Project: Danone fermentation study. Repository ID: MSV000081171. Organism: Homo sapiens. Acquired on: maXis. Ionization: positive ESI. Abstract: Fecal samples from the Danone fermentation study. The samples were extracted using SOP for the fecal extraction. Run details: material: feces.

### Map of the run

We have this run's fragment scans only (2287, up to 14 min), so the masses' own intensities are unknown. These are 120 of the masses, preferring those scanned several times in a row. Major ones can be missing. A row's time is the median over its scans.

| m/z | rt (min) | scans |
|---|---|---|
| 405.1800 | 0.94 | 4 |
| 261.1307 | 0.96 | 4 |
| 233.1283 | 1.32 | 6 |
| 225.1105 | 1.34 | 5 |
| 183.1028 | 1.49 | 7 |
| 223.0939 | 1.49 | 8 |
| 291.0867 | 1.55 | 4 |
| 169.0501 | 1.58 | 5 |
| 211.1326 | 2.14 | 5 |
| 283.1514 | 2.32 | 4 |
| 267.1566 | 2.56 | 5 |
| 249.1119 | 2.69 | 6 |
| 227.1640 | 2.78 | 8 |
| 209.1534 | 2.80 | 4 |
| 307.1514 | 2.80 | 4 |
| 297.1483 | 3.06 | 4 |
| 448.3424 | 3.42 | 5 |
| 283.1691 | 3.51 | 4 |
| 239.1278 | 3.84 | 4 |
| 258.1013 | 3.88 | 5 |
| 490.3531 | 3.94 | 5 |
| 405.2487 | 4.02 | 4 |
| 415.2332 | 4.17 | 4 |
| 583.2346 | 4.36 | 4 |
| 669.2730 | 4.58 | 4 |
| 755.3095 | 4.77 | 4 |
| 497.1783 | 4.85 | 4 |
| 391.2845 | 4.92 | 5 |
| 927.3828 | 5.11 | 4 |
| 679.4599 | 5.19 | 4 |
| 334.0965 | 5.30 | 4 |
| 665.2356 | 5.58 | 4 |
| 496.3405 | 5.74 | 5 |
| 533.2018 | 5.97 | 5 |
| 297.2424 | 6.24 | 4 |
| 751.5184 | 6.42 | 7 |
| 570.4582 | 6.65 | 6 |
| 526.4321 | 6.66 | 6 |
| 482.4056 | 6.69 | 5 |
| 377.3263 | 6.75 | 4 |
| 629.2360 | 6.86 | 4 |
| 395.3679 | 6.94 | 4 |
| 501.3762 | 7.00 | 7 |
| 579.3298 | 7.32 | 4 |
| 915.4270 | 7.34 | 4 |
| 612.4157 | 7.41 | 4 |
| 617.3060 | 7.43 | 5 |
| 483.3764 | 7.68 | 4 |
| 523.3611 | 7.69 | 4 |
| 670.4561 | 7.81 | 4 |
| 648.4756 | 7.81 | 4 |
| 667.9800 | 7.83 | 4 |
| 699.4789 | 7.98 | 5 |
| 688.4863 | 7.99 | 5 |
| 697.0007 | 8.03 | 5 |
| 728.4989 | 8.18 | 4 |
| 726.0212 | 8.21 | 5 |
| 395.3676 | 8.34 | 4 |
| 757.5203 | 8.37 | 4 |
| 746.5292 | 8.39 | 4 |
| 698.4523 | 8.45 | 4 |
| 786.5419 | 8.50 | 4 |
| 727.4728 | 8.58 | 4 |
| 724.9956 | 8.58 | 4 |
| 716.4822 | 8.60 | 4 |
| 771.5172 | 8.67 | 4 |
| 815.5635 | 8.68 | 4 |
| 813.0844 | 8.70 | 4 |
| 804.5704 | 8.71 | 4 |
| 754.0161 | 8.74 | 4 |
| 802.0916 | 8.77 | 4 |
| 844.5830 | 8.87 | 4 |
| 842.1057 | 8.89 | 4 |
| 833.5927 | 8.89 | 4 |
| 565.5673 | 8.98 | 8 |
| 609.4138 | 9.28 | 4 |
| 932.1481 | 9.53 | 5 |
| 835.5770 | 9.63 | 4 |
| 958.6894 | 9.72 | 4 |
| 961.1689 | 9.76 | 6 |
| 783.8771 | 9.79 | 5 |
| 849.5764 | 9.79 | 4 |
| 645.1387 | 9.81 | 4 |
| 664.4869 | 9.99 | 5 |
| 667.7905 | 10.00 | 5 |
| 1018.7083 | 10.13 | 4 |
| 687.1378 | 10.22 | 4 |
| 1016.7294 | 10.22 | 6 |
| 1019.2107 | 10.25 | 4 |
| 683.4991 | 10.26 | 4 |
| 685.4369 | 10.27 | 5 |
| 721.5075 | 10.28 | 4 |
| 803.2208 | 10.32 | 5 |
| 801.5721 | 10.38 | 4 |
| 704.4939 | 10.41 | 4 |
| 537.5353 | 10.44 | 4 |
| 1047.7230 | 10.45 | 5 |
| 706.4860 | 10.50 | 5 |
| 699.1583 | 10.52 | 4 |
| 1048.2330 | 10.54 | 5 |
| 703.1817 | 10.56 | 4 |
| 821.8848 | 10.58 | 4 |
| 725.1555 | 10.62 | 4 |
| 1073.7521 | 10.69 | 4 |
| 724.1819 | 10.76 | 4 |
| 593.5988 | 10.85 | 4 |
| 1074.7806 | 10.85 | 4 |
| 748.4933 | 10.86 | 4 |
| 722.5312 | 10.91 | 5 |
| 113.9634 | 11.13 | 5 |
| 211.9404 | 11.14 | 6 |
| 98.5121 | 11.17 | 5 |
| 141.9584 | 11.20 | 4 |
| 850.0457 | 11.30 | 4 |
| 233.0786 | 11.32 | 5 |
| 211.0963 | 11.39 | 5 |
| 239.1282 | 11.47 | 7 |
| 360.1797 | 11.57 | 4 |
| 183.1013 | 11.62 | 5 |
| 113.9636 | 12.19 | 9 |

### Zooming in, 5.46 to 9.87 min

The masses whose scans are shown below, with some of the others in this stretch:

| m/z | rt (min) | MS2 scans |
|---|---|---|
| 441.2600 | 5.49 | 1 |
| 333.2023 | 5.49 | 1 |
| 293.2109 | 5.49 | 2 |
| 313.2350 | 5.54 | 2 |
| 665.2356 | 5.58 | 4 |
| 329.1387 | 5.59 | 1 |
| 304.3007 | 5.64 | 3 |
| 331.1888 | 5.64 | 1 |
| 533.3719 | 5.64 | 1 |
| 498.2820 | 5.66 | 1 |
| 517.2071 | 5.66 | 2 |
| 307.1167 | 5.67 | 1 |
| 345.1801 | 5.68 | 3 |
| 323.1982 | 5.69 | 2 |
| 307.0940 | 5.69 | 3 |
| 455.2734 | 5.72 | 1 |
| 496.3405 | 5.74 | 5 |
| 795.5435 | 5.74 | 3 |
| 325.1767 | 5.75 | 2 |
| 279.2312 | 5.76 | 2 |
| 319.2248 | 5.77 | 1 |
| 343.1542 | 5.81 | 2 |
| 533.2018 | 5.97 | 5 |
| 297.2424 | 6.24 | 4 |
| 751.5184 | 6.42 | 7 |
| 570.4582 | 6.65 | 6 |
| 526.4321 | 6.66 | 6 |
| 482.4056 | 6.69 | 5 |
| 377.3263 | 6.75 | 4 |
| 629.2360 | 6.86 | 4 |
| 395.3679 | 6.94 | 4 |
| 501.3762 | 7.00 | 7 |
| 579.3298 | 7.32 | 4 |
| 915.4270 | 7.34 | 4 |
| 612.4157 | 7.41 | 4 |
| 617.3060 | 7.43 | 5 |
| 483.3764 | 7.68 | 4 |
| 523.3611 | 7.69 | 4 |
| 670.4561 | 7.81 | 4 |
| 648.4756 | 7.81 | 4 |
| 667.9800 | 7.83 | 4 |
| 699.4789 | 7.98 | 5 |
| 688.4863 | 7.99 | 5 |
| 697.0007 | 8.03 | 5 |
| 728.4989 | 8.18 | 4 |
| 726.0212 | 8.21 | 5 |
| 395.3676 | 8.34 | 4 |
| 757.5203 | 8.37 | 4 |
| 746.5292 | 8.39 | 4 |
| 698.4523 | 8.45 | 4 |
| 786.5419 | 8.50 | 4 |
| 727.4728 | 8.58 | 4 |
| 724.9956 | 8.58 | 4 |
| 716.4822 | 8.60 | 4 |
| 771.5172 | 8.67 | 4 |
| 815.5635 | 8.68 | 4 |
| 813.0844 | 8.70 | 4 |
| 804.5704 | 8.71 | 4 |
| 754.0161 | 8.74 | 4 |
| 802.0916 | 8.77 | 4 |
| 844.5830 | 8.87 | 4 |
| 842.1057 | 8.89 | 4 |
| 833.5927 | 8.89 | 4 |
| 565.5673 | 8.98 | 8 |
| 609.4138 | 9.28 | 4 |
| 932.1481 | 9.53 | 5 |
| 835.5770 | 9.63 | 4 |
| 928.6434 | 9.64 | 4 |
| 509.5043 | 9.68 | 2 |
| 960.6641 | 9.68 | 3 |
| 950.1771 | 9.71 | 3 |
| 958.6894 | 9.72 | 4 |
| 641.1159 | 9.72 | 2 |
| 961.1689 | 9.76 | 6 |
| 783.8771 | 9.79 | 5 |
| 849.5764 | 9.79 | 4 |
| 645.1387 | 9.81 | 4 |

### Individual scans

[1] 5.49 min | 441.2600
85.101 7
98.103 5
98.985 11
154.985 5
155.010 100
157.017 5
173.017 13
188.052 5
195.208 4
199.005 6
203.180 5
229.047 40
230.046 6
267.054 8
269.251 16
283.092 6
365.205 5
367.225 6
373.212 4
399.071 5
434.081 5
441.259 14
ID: Tentatively the lipid LPG O-14:1 (C20H41O8P, [M+H]+). A better scan would help confirm this.
Assigned peaks: 85.101: C6H13+; 98.985: H4O4P+; 155.010: C3H8O5P+; 229.047: C6H14O7P+; 367.225: C17H36O6P+; 373.212: C19H34O5P+; 441.259: precursor

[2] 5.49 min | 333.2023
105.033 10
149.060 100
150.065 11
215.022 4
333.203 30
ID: Tentative composition C18H30NaO4+. This ion alone may not settle the call.
Assigned peaks: 105.033: C7H5O+; 149.060: C9H9O2+; 333.203: precursor

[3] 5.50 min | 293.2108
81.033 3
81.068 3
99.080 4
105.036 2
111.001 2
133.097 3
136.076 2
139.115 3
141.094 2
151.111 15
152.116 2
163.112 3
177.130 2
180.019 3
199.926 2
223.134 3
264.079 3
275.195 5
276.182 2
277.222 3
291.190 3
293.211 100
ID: Tentative composition C18H29O3+.

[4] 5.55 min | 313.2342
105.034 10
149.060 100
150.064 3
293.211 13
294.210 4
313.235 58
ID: Tentative composition C16H34NaO4+. This ion alone may not settle the call.

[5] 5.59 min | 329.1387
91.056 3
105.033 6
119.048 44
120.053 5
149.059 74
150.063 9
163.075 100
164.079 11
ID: Ion C19H21O5+, likely [M+H]+ of C19H20O5; structure open. A better scan would help confirm this.
Assigned peaks: 105.033: C7H5O+; 119.048: C8H7O+; 149.059: C9H9O2+; 163.075: C10H11O2+

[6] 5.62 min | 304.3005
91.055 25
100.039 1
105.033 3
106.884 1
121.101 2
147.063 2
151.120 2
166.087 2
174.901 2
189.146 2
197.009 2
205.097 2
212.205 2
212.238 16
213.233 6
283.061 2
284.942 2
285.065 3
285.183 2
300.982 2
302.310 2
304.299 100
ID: Composition C21H38N+; not identified further. A better scan would help confirm this.

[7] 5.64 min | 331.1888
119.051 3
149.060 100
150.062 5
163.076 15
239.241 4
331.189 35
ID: Tentative composition C18H28NaO4+. A better scan would help confirm this.
Assigned peaks: 149.060: C9H9O2+; 163.076: C10H11O2+; 331.189: precursor

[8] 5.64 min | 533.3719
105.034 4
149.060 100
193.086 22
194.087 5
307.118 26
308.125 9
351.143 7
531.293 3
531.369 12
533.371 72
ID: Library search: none. Candidate ion formulas, none certain: C27H54N2O6P+, score 0.35.

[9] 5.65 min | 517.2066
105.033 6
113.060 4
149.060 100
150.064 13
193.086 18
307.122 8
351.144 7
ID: Ion C27H33O10+, likely [M+H]+ of C27H32O10; structure open. Likely class: Benzene and substituted derivatives.
Assigned peaks: 105.033: C7H5O+; 113.060: C6H9O2+; 149.060: C9H9O2+; 193.086: C11H13O3+; 351.144: C18H23O7+
Chance of each structure for C27H32O10 [M+H]+: O=C(CCCC(=O)OCCOCCOC(=O)c1ccccc1)OCCOCCOC(=O)c1ccccc1 (in silico): 0.15; CC(C)(C(=O)OCCOCCOC(=O)c1ccccc1)C(=O)OCCOCCOC(=O)c1ccccc1 (in silico): 0.03; none of these: 0.82

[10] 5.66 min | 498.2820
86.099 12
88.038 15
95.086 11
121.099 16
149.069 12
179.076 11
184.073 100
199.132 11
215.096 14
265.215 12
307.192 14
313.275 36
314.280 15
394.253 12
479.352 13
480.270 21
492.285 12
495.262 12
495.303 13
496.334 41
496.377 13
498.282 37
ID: Composition C22H45NO9P+; not identified further. A better scan would help confirm this.

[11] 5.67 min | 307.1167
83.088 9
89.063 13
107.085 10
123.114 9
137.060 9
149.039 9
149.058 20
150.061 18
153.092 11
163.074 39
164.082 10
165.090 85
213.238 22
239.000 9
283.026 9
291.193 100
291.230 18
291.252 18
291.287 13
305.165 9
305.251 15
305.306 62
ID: Tentative composition C16H19O6+. A better scan would help confirm this.

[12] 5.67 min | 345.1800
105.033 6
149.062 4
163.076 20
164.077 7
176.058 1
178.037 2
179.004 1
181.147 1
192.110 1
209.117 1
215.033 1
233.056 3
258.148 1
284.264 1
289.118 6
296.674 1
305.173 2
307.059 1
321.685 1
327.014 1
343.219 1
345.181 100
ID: Composition C19H25N2O4+; not identified further. A better scan would help confirm this.
Assigned peaks: 105.033: C7H5O+; 163.076: C10H11O2+; 209.117: C12H17O3+; 215.033: C12H7O4+; 233.056: C11H9N2O4+; 289.118: C15H17N2O4+; 345.181: precursor

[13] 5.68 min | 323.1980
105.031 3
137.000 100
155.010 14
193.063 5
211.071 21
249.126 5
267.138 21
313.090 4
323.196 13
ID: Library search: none. Candidate ion formulas, none certain: C15H32O5P+, score 0.10.

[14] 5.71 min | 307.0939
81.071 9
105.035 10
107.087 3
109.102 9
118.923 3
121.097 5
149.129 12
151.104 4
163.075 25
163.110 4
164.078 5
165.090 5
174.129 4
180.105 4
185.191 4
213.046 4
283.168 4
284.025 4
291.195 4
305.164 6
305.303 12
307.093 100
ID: Tentative composition C17H16NaO4+.

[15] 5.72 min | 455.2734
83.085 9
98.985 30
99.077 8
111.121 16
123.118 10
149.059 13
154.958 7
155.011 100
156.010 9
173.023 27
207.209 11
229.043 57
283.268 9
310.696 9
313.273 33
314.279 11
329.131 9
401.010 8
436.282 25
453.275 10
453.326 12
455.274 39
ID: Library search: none. No formula scored well. Fragments with one fitting formula: 83.085 C6H11+.

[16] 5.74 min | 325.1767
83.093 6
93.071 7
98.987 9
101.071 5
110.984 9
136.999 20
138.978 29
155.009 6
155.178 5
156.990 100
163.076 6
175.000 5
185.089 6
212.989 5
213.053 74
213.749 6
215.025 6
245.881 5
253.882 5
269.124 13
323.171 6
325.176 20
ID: Ion C14H30O6P+, likely [M+H]+ of C14H29O6P; structure open. A better scan would help confirm this.
Assigned peaks: 110.984: CH4O4P+; 136.999: C3H6O4P+; 138.978: C2H4O5P+; 155.009: C3H8O5P+; 156.990: C2H6O6P+; 163.076: C10H11O2+

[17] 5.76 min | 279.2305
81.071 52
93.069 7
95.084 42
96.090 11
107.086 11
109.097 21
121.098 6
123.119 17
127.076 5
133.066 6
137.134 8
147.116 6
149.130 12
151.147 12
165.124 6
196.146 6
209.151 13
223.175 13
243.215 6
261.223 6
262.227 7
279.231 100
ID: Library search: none. No formula scored well. Fragments with one fitting formula: 107.086 C8H11+, 93.069 C7H9+.

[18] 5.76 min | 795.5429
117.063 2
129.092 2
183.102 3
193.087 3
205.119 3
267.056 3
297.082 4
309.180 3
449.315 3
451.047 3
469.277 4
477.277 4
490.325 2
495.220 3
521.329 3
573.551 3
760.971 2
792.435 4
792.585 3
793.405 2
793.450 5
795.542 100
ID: Tentative composition C39H80NaO14+. This ion alone may not settle the call.

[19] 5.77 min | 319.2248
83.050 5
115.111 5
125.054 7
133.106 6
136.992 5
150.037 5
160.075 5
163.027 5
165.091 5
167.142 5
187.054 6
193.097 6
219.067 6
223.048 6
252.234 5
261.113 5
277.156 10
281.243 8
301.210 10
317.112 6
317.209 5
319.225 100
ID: Tentative composition C18H32NaO3+. A better scan would help confirm this.

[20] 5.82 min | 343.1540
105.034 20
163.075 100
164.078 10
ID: [M+H]+ of C20H22O5; probably Di(propylene glycol) dibenzoate, CC(COCC(C)OC(=O)c1ccccc1)OC(=O)c1ccccc1 or a near isomer. Likely class: Benzene and substituted derivatives.
Assigned peaks: 105.034: C7H5O+; 163.075: C10H11O2+
Chance of each structure for C20H22O5 [M+H]+: Di(propylene glycol) dibenzoate, CC(COCC(C)OC(=O)c1ccccc1)OC(=O)c1ccccc1: 0.34; 2-(2-benzoyloxypropoxy)propyl benzoate, CC(COC(=O)c1ccccc1)OCC(C)OC(=O)c1ccccc1: 0.11; 3-(3-benzoyloxypropoxy)propyl benzoate, O=C(OCCCOCCCOC(=O)c1ccccc1)c1ccccc1: 0.10; 2-(1-benzoyloxypropan-2-yloxy)propyl benzoate, CC(COC(=O)c1ccccc1)OC(C)COC(=O)c1ccccc1: 0.09; none of these: 0.36

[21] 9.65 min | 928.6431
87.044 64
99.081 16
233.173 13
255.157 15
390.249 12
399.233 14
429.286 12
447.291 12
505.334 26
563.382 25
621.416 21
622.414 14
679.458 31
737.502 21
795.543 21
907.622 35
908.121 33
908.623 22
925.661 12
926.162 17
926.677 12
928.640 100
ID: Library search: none. No formula scored well. Fragments with one fitting formula: 99.081 C6H11O+, 87.044 C4H7O2+.

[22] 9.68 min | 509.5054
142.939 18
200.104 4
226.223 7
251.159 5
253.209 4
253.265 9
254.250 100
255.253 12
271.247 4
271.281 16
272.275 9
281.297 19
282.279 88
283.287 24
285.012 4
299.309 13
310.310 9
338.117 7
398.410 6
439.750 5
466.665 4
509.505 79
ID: Composition C32H65N2O2+; not identified further. A better scan would help confirm this.

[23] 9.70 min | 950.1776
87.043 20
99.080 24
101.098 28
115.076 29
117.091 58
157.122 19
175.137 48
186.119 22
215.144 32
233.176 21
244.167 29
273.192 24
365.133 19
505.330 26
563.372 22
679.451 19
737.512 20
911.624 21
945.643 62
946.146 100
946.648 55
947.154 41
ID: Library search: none. No formula scored well. Fragments with one fitting formula: 157.122 C9H17O2+, 117.091 C6H13O2+, 115.076 C6H11O2+, 99.080 C6H11O+.

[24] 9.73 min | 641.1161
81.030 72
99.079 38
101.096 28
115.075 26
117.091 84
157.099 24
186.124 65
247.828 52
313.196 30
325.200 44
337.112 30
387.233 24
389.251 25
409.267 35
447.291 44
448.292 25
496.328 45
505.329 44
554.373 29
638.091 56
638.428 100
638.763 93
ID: Tentative composition C30H25O16+. A better scan would help confirm this. Much of the strong signal is not assigned to this ion.

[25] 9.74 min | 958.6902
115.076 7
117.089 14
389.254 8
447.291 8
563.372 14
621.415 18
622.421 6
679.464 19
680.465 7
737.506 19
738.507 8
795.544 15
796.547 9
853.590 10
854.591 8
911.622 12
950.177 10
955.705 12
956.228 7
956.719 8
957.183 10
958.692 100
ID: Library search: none. No formula scored well. Fragments with one fitting formula: 115.076 C6H11O2+.

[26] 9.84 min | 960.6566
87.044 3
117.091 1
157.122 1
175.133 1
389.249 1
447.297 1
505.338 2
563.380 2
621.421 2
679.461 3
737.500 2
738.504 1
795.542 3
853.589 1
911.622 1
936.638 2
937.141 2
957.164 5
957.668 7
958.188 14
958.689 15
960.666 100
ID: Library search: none. No formula scored well. Fragments with one fitting formula: 157.122 C9H17O2+, 117.091 C6H13O2+, 87.044 C4H7O2+.

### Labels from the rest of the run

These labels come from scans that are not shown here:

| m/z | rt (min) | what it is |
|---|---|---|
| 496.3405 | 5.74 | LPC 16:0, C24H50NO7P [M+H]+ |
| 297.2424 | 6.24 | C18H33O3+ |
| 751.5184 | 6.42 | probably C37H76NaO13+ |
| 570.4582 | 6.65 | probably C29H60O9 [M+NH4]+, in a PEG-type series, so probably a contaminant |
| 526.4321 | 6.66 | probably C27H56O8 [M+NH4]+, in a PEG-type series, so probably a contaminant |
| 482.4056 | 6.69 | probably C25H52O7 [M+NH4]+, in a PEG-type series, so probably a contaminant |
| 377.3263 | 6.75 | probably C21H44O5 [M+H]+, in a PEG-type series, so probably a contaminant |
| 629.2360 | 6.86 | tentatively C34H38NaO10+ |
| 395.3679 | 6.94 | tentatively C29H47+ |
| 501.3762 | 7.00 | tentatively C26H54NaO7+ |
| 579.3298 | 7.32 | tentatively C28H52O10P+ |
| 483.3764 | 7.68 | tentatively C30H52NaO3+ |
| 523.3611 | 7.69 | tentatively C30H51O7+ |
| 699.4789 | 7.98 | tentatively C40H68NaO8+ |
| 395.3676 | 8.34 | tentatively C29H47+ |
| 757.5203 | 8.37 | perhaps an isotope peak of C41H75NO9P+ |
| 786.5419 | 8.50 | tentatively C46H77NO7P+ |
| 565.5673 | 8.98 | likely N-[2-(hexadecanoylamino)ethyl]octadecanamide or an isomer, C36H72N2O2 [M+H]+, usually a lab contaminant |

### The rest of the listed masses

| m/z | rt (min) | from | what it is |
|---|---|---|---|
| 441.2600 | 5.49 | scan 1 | tentatively LPG O-14:1, C20H41O8P [M+H]+ |
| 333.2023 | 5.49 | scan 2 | tentatively C18H30NaO4+ |
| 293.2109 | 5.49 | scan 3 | tentatively C18H29O3+ |
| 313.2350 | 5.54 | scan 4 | tentatively C16H34NaO4+ |
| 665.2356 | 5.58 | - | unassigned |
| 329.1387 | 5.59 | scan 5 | probably C19H20O5 [M+H]+ |
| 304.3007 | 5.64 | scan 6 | probably C21H38N+ |
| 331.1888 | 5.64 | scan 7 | tentatively C18H28NaO4+ |
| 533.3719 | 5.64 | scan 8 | unassigned |
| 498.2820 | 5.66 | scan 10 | probably C22H45NO9P+ |
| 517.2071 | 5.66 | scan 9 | probably C27H32O10 [M+H]+ |
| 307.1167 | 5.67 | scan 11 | tentatively C16H19O6+ |
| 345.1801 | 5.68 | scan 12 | probably C19H25N2O4+ |
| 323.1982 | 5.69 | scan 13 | unassigned |
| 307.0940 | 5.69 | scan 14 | tentatively C17H16NaO4+ |
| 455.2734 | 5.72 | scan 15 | unassigned |
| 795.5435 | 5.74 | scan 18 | tentatively C39H80NaO14+ |
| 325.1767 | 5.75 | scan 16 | probably C14H29O6P [M+H]+ |
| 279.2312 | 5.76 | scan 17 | unassigned |
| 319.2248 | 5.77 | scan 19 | tentatively C18H32NaO3+ |
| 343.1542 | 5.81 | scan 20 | likely Di(propylene glycol) dibenzoate or an isomer, C20H22O5 [M+H]+, usually a lab contaminant |
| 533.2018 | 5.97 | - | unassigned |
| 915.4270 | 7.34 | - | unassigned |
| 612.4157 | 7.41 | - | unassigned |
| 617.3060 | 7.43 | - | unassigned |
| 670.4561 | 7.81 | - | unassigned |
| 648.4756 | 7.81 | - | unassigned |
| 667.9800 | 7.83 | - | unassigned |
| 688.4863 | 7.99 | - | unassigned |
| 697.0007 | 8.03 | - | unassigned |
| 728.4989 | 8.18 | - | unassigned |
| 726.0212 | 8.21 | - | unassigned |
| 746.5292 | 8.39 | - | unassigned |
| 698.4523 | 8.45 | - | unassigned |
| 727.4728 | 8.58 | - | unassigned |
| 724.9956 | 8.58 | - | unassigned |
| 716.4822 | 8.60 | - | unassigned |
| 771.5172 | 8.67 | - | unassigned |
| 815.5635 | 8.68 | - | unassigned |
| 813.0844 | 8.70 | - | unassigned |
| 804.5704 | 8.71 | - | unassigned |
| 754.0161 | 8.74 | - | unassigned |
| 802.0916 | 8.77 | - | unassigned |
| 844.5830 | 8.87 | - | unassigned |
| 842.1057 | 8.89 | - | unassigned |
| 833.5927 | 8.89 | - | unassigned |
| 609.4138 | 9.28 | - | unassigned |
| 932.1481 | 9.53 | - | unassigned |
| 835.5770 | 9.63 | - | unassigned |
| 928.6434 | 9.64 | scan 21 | unassigned |
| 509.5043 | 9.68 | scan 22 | probably C32H65N2O2+ |
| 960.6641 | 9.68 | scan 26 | unassigned |
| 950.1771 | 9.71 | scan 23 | unassigned |
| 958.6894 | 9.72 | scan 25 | unassigned |
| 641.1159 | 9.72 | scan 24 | tentatively C30H25O16+ (the spectrum may be mixed) |
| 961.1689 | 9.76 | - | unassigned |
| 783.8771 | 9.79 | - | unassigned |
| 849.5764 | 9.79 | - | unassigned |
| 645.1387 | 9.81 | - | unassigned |